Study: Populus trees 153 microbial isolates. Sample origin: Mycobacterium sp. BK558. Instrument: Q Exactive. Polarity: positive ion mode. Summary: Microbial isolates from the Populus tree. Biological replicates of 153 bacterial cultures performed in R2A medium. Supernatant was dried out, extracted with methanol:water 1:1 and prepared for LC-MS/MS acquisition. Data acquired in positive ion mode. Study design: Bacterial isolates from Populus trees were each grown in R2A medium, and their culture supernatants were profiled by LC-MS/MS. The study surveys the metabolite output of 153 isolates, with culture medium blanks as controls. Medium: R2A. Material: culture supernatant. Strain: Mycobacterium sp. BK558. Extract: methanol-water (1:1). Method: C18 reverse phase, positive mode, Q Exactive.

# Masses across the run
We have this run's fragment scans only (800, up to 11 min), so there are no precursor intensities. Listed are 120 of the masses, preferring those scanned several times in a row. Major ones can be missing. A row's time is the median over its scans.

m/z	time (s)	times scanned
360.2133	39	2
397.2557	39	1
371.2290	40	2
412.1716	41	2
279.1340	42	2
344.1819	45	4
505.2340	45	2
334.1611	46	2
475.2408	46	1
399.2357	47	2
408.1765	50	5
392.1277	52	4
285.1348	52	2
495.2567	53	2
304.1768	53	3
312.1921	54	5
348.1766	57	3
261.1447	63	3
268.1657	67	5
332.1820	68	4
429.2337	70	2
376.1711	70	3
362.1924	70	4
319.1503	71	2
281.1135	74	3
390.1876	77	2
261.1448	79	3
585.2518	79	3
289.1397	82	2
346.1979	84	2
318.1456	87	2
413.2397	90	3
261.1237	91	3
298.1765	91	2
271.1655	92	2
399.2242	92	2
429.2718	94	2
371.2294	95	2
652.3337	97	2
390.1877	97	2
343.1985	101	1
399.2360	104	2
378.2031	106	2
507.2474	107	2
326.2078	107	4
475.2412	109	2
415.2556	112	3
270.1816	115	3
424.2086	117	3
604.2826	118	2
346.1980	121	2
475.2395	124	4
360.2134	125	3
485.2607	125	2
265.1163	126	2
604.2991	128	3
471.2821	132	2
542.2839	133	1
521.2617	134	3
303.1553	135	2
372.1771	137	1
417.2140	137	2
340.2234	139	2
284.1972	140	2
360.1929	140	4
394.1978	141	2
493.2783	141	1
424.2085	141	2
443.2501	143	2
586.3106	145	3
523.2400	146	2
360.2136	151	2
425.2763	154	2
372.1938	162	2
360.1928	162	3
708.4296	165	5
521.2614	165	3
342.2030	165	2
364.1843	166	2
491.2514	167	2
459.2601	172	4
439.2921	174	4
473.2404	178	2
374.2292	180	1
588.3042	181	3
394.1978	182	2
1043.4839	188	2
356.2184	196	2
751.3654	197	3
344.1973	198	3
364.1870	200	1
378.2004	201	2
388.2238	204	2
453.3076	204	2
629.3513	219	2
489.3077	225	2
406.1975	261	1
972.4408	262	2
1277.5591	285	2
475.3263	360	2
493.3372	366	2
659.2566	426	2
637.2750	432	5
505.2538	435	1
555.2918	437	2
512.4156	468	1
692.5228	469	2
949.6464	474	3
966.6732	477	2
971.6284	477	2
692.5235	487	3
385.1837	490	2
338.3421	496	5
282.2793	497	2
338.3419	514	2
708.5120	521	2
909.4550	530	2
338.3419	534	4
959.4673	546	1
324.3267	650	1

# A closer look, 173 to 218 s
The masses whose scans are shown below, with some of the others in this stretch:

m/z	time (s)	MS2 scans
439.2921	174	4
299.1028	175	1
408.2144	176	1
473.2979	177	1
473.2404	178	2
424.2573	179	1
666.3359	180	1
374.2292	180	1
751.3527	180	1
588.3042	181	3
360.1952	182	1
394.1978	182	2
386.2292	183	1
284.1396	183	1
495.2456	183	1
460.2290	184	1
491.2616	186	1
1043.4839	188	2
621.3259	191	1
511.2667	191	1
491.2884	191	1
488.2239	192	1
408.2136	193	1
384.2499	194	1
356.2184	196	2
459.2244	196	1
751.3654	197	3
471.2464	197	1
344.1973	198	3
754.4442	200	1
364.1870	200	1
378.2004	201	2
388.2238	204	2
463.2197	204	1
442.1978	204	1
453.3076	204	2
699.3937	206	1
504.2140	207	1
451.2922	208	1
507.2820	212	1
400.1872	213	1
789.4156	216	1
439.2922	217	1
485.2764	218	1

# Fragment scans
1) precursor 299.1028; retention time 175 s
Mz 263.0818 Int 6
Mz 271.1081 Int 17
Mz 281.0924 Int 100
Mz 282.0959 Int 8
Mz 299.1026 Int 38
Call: C16H15N2O4+; most likely C16H14N2O4 as [M+H]+. No structure assigned.
Peak assignments: 299.1026: C16H15N2O4+ precursor; 281.0924: C16H13N2O3+ loss of H2O; 271.1081: C15H15N2O3+ loss of CO; 263.0818: C16H11N2O2+ loss of 2 H2O
Ranked candidates for C16H14N2O4 [M+H]+: O=C(O)CCCc1nc(C(=O)O)cc2c1[nH]c1ccccc12 (in silico) (0.17); something else (0.83)

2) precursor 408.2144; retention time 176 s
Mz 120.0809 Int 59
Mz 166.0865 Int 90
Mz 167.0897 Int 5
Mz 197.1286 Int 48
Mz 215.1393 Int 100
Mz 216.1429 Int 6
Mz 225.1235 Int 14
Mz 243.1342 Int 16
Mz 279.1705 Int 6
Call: [M+H]+ of C20H29N3O6; a weak lead is Glu-Leu-Phe, CC(C)CC(NC(=O)C(N)CCC(=O)O)C(=O)NC(Cc1ccccc1)C(=O)O or something close to it. Likely class: Polypeptides.
Peak assignments: 279.1705: C15H23N2O3+ loss of C5H7NO3; 243.1342: C11H19N2O4+ loss of C9H11NO2; 225.1235: C11H17N2O3+ loss of C9H13NO3; 215.1393: C10H19N2O3+ loss of C10H11NO3; 197.1286: C10H17N2O2+; 166.0865: C9H12NO2+; 120.0809: C8H10N+
Ranked candidates for C20H29N3O6 [M+H]+: Glu-Leu-Phe, CC(C)CC(NC(=O)C(N)CCC(=O)O)C(=O)NC(Cc1ccccc1)C(=O)O (0.27); something else (0.73)

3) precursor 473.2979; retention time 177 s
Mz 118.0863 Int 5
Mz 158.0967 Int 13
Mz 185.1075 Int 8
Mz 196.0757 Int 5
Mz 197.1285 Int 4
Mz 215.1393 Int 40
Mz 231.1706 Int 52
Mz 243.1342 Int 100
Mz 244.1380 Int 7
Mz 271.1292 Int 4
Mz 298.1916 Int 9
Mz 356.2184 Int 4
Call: C22H41N4O7+; most likely C22H40N4O7 as [M+H]+. No structure assigned.
Peak assignments: 356.2184: C17H30N3O5+ loss of C5H11NO2; 271.1292: C12H19N2O5+; 243.1342: C11H19N2O4+; 231.1706: C11H23N2O3+; 215.1393: C10H19N2O3+; 197.1285: C10H17N2O2+; 196.0757: C13H10NO+; 185.1075: C12H13N2+; 158.0967: C11H12N+; 118.0863: C5H12NO2+

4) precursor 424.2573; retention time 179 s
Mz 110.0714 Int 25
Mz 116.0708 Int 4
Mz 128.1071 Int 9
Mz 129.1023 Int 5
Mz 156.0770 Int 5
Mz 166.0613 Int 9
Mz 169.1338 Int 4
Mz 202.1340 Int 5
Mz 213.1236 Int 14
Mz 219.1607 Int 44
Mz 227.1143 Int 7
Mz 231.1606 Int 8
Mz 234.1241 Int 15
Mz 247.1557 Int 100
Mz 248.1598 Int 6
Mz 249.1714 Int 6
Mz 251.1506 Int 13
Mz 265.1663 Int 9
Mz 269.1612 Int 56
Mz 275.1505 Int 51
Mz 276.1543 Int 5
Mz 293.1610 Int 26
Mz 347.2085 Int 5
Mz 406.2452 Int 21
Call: C20H34N5O5+; most likely C20H33N5O5 as [M+H]+. No structure assigned.
Peak assignments: 406.2452: C20H32N5O4+ loss of H2O; 347.2085: C18H27N4O3+ loss of C2H7NO2; 293.1610: C14H21N4O3+ loss of C6H13NO2; 275.1505: C14H19N4O2+ loss of C6H15NO3; 269.1612: C12H21N4O3+ loss of C8H13NO2; 265.1663: C13H21N4O2+ loss of C7H13NO3; 251.1506: C12H19N4O2+ loss of C8H15NO3; 249.1714: C13H21N4O+ loss of C7H13NO4; 247.1557: C13H19N4O+ loss of C7H15NO4; 234.1241: C12H16N3O2+ loss of C8H18N2O3; 231.1606: C13H19N4+ loss of C7H15NO5; 227.1143: C9H15N4O3+ loss of C11H19NO2; 219.1607: C12H19N4+; 213.1236: C10H17N2O3+; 202.1340: C12H16N3+; 169.1338: C9H17N2O+; 166.0613: C7H8N3O2+; 156.0770: C6H10N3O2+; 128.1071: C7H14NO+; 116.0708: C5H10NO2+; 110.0714: C5H8N3+

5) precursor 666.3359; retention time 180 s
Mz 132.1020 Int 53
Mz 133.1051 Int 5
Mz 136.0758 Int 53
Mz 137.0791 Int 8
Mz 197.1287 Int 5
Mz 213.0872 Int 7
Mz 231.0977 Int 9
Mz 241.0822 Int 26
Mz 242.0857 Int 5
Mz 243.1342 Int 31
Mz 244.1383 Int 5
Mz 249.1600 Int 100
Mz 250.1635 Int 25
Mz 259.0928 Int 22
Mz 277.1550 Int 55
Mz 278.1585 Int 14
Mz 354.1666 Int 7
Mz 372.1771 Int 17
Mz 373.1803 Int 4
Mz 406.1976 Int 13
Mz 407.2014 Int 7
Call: C31H48N5O11+; most likely C31H47N5O11 as [M+H]+. No structure assigned. Likely class: Polypeptides.
Peak assignments: 406.1976: C20H28N3O6+; 372.1771: C16H26N3O7+; 354.1666: C16H24N3O6+; 277.1550: C15H21N2O3+; 259.0928: C10H15N2O6+; 249.1600: C14H21N2O2+; 243.1342: C11H19N2O4+; 241.0822: C10H13N2O5+; 231.0977: C9H15N2O5+; 213.0872: C9H13N2O4+; 197.1287: C10H17N2O2+; 136.0758: C8H10NO+; 132.1020: C6H14NO2+

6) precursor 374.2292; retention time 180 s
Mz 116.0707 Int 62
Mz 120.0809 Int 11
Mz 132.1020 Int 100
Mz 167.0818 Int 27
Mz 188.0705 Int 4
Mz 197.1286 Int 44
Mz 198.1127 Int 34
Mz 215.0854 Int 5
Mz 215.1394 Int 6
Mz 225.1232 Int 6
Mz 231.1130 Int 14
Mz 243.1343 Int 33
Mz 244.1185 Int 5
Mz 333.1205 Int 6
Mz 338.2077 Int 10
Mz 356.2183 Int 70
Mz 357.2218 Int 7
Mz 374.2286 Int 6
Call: C17H32N3O6+; most likely C17H31N3O6 as [M+H]+. No structure assigned. Likely class: Carboxylic acids and derivatives.
Peak assignments: 374.2286: C17H32N3O6+ precursor; 356.2183: C17H30N3O5+ loss of H2O; 338.2077: C17H28N3O4+ loss of 2 H2O; 244.1185: C11H18NO5+ loss of C6H14N2O; 243.1343: C11H19N2O4+ loss of C6H13NO2; 225.1232: C11H17N2O3+ loss of C6H15NO3; 215.1394: C10H19N2O3+ loss of C7H13NO3; 198.1127: C10H16NO3+ loss of C7H16N2O3; 197.1286: C10H17N2O2+ loss of C7H15NO4; 188.0705: C11H10NO2+; 167.0818: C8H11N2O2+; 132.1020: C6H14NO2+; 120.0809: C8H10N+; 116.0707: C5H10NO2+
Ranked candidates for C17H31N3O6 [M+H]+: CC(C)CC(NC(=O)C(CC(C)C)NC(=O)CCC(N)C(=O)O)C(=O)O (0.08); CCC(C)C(NC(=O)C(N)CCC(=O)NC(CC(C)C)C(=O)O)C(=O)O (in silico) (0.04); CC(C)CC(NC(=O)CCC(N)C(=O)NC(CC(C)C)C(=O)O)C(=O)O (in silico) (0.04); something else (0.84)

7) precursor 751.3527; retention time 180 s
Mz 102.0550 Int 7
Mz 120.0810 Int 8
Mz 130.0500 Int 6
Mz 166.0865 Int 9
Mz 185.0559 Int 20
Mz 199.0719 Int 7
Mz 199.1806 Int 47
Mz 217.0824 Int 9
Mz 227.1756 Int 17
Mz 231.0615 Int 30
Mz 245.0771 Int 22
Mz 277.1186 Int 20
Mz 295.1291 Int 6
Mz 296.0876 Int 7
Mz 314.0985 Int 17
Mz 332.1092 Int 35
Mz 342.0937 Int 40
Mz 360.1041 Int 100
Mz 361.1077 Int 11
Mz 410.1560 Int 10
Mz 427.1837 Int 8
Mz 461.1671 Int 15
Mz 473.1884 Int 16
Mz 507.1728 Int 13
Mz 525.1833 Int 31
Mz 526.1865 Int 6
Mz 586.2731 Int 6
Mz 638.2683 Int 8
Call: C34H51N6O13+; most likely C34H50N6O13 as [M+H]+. No structure assigned. Likely class: Carboxylic acids and derivatives.
Peak assignments: 638.2683: C28H40N5O12+ loss of C6H11NO; 586.2731: C25H40N5O11+ loss of C9H11NO2; 525.1833: C22H29N4O11+; 507.1728: C22H27N4O10+; 473.1884: C19H29N4O10+; 427.1837: C18H27N4O8+; 410.1560: C18H24N3O8+; 360.1041: C13H18N3O9+; 342.0937: C13H16N3O8+; 332.1092: C12H18N3O8+; 314.0985: C12H16N3O7+; 296.0876: C12H14N3O6+; 295.1291: C14H19N2O5+; 277.1186: C14H17N2O4+; 245.0771: C9H13N2O6+; 231.0615: C8H11N2O6+; 227.1756: C12H23N2O2+; 217.0824: C8H13N2O5+; 199.1806: C11H23N2O+; 185.0559: C7H9N2O4+; 166.0865: C9H12NO2+; 130.0500: C5H8NO3+; 120.0810: C8H10N+; 102.0550: C4H8NO2+

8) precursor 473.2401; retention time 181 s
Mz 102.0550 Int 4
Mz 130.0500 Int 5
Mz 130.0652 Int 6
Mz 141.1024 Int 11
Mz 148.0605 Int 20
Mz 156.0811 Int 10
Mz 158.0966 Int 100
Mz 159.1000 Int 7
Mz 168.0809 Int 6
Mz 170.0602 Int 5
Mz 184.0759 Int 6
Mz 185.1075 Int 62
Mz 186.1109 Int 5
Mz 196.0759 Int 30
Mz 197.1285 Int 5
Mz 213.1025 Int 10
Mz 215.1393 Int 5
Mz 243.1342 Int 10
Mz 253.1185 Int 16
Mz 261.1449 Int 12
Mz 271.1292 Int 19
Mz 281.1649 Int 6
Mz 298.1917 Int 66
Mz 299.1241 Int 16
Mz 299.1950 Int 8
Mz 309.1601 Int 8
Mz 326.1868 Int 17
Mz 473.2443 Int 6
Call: C24H33N4O6+; most likely C24H32N4O6 as [M+H]+. No structure assigned.
Peak assignments: 473.2443: C24H33N4O6+ precursor; 326.1868: C19H24N3O2+ loss of C5H9NO4; 309.1601: C19H21N2O2+ loss of C5H12N2O4; 299.1241: C13H19N2O6+ loss of C11H14N2; 298.1917: C18H24N3O+ loss of C6H9NO5; 281.1649: C18H21N2O+ loss of C6H12N2O5; 271.1292: C12H19N2O5+; 261.1449: C11H21N2O5+; 253.1185: C12H17N2O4+; 243.1342: C11H19N2O4+; 215.1393: C10H19N2O3+; 213.1025: C13H13N2O+; 197.1285: C10H17N2O2+; 196.0759: C13H10NO+; 185.1075: C12H13N2+; 184.0759: C12H10NO+; 170.0602: C11H8NO+; 168.0809: C12H10N+; 158.0966: C11H12N+; 156.0811: C11H10N+; 148.0605: C5H10NO4+; 141.1024: C7H13N2O+; 130.0652: C9H8N+; 130.0500: C5H8NO3+; 102.0550: C4H8NO2+

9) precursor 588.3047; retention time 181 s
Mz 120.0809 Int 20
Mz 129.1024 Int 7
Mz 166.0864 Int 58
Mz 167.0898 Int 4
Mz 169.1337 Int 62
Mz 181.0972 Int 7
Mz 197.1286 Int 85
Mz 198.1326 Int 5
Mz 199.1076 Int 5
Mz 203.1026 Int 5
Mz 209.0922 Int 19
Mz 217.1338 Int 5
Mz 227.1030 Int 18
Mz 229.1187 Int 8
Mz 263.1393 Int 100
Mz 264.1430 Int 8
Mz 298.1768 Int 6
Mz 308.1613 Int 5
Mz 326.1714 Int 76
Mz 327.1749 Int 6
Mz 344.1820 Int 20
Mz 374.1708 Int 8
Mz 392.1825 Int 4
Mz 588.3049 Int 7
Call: [M+H]+ of C29H41N5O8; probably CC(C)C(NC(=O)C1CCCN1)C(=O)NC(CCC(=O)O)C(=O)N1CCCC1C(=O)NC(Cc1ccccc1)C(=O)O or a near isomer. Likely class: Polypeptides.
Peak assignments: 588.3049: C29H42N5O8+ precursor; 392.1825: C19H26N3O6+ loss of C10H16N2O2; 374.1708: C19H24N3O5+; 344.1820: C15H26N3O6+; 326.1714: C15H24N3O5+; 308.1613: C15H22N3O4+; 298.1768: C14H24N3O4+; 263.1393: C14H19N2O3+; 229.1187: C10H17N2O4+; 227.1030: C10H15N2O4+; 217.1338: C13H17N2O+; 209.0922: C10H13N2O3+; 203.1026: C8H15N2O4+; 199.1076: C9H15N2O3+; 197.1286: C10H17N2O2+; 181.0972: C9H13N2O2+; 169.1337: C9H17N2O+; 166.0864: C9H12NO2+; 120.0809: C8H10N+

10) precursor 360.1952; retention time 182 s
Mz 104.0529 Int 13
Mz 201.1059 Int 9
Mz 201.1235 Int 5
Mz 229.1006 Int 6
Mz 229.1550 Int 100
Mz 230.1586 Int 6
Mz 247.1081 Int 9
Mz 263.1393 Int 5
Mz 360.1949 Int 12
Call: [M+H]+ of C16H29N3O4S; a weak lead is Met-Pro-Ile, CCC(C)C(NC(=O)C1CCCN1C(=O)C(N)CCSC)C(=O)O or something close to it.
Peak assignments: 360.1949: C16H30N3O4S+ precursor; 263.1393: C14H19N2O3+; 229.1550: C11H21N2O3+ loss of C5H9NOS; 229.1006: C10H17N2O2S+ loss of C6H13NO2; 201.1235: C9H17N2O3+ loss of C7H13NOS; 201.1059: C9H17N2OS+ loss of C7H13NO3; 104.0529: C4H10NS+

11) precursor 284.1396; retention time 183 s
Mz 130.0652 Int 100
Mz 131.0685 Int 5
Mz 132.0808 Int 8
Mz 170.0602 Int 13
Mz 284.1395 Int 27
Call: Level 2: cyclo(L-Trp-L-Pro) | C16H17N3O2 | [M+H]+ | O=C1NC(Cc2c[nH]c3ccccc23)C(=O)N2CCCC12 Regioisomers cannot be ruled out by MS2.
Peak assignments: 284.1395: C16H18N3O2+ precursor; 170.0602: C11H8NO+ loss of C5H10N2O; 132.0808: C9H10N+ (*Cc1c[nH]c2ccccc12); 130.0652: C9H8N+ indolylmethyl (quinolinium)

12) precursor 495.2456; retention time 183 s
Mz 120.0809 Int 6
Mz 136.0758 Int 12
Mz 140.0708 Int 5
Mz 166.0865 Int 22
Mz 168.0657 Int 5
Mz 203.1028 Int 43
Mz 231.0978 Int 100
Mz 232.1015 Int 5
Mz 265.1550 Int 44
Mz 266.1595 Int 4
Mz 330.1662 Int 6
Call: C23H35N4O8+; most likely C23H34N4O8 as [M+H]+. No structure assigned.
Peak assignments: 330.1662: C14H24N3O6+ loss of C9H11NO2; 265.1550: C14H21N2O3+; 231.0978: C9H15N2O5+; 203.1028: C8H15N2O4+; 168.0657: C8H10NO3+; 166.0865: C9H12NO2+; 140.0708: C7H10NO2+; 136.0758: C8H10NO+; 120.0809: C8H10N+
Ranked candidates for C23H34N4O8 [M+H]+: CC(C)C(NC(=O)C(CCC(=O)O)NC(=O)C(N)C(C)O)C(=O)NC(Cc1ccccc1)C(=O)O (in silico) (0.17); something else (0.83)

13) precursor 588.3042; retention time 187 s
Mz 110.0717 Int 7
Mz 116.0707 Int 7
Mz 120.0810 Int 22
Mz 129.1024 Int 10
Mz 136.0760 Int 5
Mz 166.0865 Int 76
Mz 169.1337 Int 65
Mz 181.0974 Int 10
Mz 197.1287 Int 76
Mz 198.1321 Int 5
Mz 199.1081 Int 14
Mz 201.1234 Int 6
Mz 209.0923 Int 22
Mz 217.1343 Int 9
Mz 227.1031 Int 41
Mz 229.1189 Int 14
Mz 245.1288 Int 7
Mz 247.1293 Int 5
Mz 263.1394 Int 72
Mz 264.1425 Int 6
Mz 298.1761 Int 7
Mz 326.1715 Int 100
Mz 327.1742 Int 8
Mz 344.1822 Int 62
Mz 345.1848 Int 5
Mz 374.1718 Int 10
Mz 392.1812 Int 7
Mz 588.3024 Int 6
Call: [M+H]+ of C29H41N5O8; probably CC(C)C(NC(=O)C1CCCN1)C(=O)NC(CCC(=O)O)C(=O)N1CCCC1C(=O)NC(Cc1ccccc1)C(=O)O or a near isomer.
Peak assignments: 588.3024: C29H42N5O8+ precursor; 392.1812: C19H26N3O6+ loss of C10H16N2O2; 374.1718: C19H24N3O5+; 344.1822: C15H26N3O6+; 326.1715: C15H24N3O5+; 298.1761: C14H24N3O4+; 263.1394: C14H19N2O3+; 247.1293: C10H19N2O5+; 245.1288: C14H17N2O2+; 229.1189: C10H17N2O4+; 227.1031: C10H15N2O4+; 217.1343: C13H17N2O+; 209.0923: C10H13N2O3+; 201.1234: C9H17N2O3+; 199.1081: C9H15N2O3+; 197.1287: C10H17N2O2+; 181.0974: C9H13N2O2+; 169.1337: C9H17N2O+; 166.0865: C9H12NO2+; 136.0760: C8H10NO+; 120.0810: C8H10N+; 116.0707: C5H10NO2+; 110.0717: C5H8N3+

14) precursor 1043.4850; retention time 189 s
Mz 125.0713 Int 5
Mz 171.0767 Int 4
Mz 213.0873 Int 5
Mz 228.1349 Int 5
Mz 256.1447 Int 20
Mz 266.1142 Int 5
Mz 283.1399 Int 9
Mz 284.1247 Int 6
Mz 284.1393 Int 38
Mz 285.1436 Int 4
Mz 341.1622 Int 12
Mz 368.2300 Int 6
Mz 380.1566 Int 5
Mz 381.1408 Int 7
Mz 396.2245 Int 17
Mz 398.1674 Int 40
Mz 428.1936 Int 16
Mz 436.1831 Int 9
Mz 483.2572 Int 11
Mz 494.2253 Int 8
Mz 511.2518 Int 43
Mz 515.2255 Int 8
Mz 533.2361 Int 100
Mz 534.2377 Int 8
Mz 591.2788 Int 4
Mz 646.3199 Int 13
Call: C50H71N6O18+; most likely C25H35N3O9 as [2M+H]+. No structure assigned. Another ion of the same compound would help confirm this.
Peak assignments: 646.3199: C29H48N3O13+; 368.2300: C17H30N5O4+; 284.1393: C16H18N3O2+; 284.1247: C12H18N3O5+; 266.1142: C12H16N3O4+; 256.1447: C15H18N3O+; 228.1349: C10H18N3O3+; 213.0873: C9H13N2O4+; 171.0767: C7H11N2O3+; 125.0713: C6H9N2O+

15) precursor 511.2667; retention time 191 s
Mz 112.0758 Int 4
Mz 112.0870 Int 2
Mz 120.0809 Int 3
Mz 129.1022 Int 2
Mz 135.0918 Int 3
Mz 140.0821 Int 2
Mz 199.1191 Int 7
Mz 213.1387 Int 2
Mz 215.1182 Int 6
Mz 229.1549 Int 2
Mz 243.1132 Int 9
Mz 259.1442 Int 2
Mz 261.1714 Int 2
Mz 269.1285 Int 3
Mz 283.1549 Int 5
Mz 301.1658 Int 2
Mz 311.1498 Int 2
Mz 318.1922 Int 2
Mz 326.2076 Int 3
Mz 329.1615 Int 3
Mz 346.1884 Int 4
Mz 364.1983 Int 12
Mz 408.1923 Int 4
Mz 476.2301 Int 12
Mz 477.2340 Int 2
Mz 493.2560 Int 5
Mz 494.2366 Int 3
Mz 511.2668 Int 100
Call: C26H35N6O5+; most likely C26H34N6O5 as [M+H]+. No structure assigned. Likely class: Polypeptides.
Peak assignments: 511.2668: C26H35N6O5+ precursor; 493.2560: C26H33N6O4+ loss of H2O; 476.2301: C26H30N5O4+ loss of H2O + NH3; 408.1923: C23H26N3O4+ loss of C3H9N3O; 364.1983: C17H26N5O4+ loss of C9H9NO; 346.1884: C17H24N5O3+ loss of C9H11NO2; 329.1615: C17H21N4O3+ loss of C9H14N2O2; 326.2076: C16H28N3O4+ loss of C10H7N3O; 318.1922: C16H24N5O2+ loss of C10H11NO3; 311.1498: C17H19N4O2+; 301.1658: C16H21N4O2+; 269.1285: C16H17N2O2+; 261.1714: C14H21N4O+; 259.1442: C15H19N2O2+; 243.1132: C14H15N2O2+; 229.1549: C11H21N2O3+; 215.1182: C13H15N2O+; 213.1387: C14H17N2+; 199.1191: C8H15N4O2+; 140.0821: C6H10N3O+; 135.0918: C8H11N2+; 120.0809: C8H10N+; 112.0870: C5H10N3+; 112.0758: C6H10NO+

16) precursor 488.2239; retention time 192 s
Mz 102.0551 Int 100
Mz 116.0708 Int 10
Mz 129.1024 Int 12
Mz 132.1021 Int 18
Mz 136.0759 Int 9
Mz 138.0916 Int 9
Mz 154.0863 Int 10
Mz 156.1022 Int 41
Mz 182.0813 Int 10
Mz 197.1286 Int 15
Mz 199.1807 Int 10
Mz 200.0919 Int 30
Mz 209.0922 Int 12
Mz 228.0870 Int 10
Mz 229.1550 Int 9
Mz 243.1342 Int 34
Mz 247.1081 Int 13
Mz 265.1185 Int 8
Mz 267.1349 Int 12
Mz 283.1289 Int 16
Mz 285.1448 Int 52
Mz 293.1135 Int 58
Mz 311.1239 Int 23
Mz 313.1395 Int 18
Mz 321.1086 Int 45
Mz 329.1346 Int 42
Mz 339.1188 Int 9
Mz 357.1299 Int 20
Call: Mass differences fit C8H13NO5 to 285.1448. Low-mass fragments fit 156.1022 C8H14NO2+, 154.0863 C8H12NO2+, 138.0916 C8H12NO+, 136.0759 C8H10NO+, 132.1021 C6H14NO2+, 116.0708 C5H10NO2+, 102.0551 C4H8NO2+. Formula candidates: C21H34N3O10+, score 0.40.

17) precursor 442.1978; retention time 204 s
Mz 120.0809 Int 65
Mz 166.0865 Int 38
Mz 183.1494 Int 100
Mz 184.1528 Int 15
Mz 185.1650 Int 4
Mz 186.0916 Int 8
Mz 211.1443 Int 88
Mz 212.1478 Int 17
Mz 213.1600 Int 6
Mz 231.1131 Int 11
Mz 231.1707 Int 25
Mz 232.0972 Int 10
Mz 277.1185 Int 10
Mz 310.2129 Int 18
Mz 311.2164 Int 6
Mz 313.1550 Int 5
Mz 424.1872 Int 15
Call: Mass differences fit H2O to 424.1872. Low-mass fragments fit 120.0809 C8H10N+. Formula candidates: C18H33N3NaO6S+, score 0.08.

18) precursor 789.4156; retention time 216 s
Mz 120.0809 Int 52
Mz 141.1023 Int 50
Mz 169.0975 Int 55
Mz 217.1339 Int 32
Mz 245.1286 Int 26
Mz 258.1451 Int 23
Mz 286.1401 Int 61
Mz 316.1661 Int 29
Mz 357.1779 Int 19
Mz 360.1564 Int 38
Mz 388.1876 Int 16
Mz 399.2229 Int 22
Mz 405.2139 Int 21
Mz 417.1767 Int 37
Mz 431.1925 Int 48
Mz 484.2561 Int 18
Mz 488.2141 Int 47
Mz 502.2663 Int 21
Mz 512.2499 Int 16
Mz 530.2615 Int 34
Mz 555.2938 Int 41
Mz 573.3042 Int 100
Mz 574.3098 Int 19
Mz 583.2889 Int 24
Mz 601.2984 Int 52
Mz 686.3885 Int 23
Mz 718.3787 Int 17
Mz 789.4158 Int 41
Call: Tentative composition C37H57N8O11+.
Peak assignments: 789.4158: C37H57N8O11+ precursor; 718.3787: C34H52N7O10+ loss of C3H5NO; 686.3885: C34H52N7O8+ loss of C3H5NO3; 601.2984: C29H41N6O8+ loss of C8H16N2O3; 316.1661: C17H22N3O3+; 286.1401: C12H20N3O5+; 258.1451: C11H20N3O4+; 245.1286: C14H17N2O2+; 217.1339: C13H17N2O+; 169.0975: C8H13N2O2+; 141.1023: C7H13N2O+; 120.0809: C8H10N+

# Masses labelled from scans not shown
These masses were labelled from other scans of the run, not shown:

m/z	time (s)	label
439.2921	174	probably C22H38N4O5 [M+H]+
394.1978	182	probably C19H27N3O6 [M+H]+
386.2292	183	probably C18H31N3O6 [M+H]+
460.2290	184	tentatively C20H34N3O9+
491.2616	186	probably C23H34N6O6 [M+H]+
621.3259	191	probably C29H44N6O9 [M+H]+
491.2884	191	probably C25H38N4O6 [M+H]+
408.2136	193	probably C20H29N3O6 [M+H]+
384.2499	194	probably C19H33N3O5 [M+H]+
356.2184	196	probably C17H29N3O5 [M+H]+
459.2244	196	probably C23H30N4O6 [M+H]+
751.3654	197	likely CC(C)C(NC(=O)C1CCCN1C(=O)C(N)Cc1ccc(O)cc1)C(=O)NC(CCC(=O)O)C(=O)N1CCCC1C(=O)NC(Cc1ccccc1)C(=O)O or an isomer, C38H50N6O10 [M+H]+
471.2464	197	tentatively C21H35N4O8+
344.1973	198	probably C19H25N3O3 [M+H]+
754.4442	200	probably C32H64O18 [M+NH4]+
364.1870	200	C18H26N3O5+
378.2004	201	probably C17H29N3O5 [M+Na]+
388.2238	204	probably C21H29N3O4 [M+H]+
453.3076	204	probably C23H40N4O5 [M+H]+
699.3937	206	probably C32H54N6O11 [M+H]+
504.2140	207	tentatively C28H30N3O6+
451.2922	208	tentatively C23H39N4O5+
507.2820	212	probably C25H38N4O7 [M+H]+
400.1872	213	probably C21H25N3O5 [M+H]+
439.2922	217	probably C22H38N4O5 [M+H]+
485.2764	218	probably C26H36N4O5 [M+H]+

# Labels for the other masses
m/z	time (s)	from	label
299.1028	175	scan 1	probably C16H14N2O4 [M+H]+
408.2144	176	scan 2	tentatively Glu-Leu-Phe or an isomer, C20H29N3O6 [M+H]+
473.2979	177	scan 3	probably C22H40N4O7 [M+H]+
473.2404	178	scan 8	probably C24H32N4O6 [M+H]+
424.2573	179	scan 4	probably C20H33N5O5 [M+H]+
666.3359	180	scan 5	probably C31H47N5O11 [M+H]+
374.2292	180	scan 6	probably C17H31N3O6 [M+H]+
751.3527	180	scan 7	probably C34H50N6O13 [M+H]+
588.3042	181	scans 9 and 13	likely CC(C)C(NC(=O)C1CCCN1)C(=O)NC(CCC(=O)O)C(=O)N1CCCC1C(=O)NC(Cc1ccccc1)C(=O)O or an isomer, C29H41N5O8 [M+H]+
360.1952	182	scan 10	tentatively Met-Pro-Ile or an isomer, C16H29N3O4S [M+H]+
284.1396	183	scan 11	putatively cyclo(L-Trp-L-Pro), C16H17N3O2 [M+H]+
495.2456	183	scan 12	probably C23H34N4O8 [M+H]+
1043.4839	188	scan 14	probably C25H35N3O9 [2M+H]+
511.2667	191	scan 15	probably C26H34N6O5 [M+H]+
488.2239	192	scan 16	no label
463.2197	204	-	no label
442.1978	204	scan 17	no label
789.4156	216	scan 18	tentatively C37H57N8O11+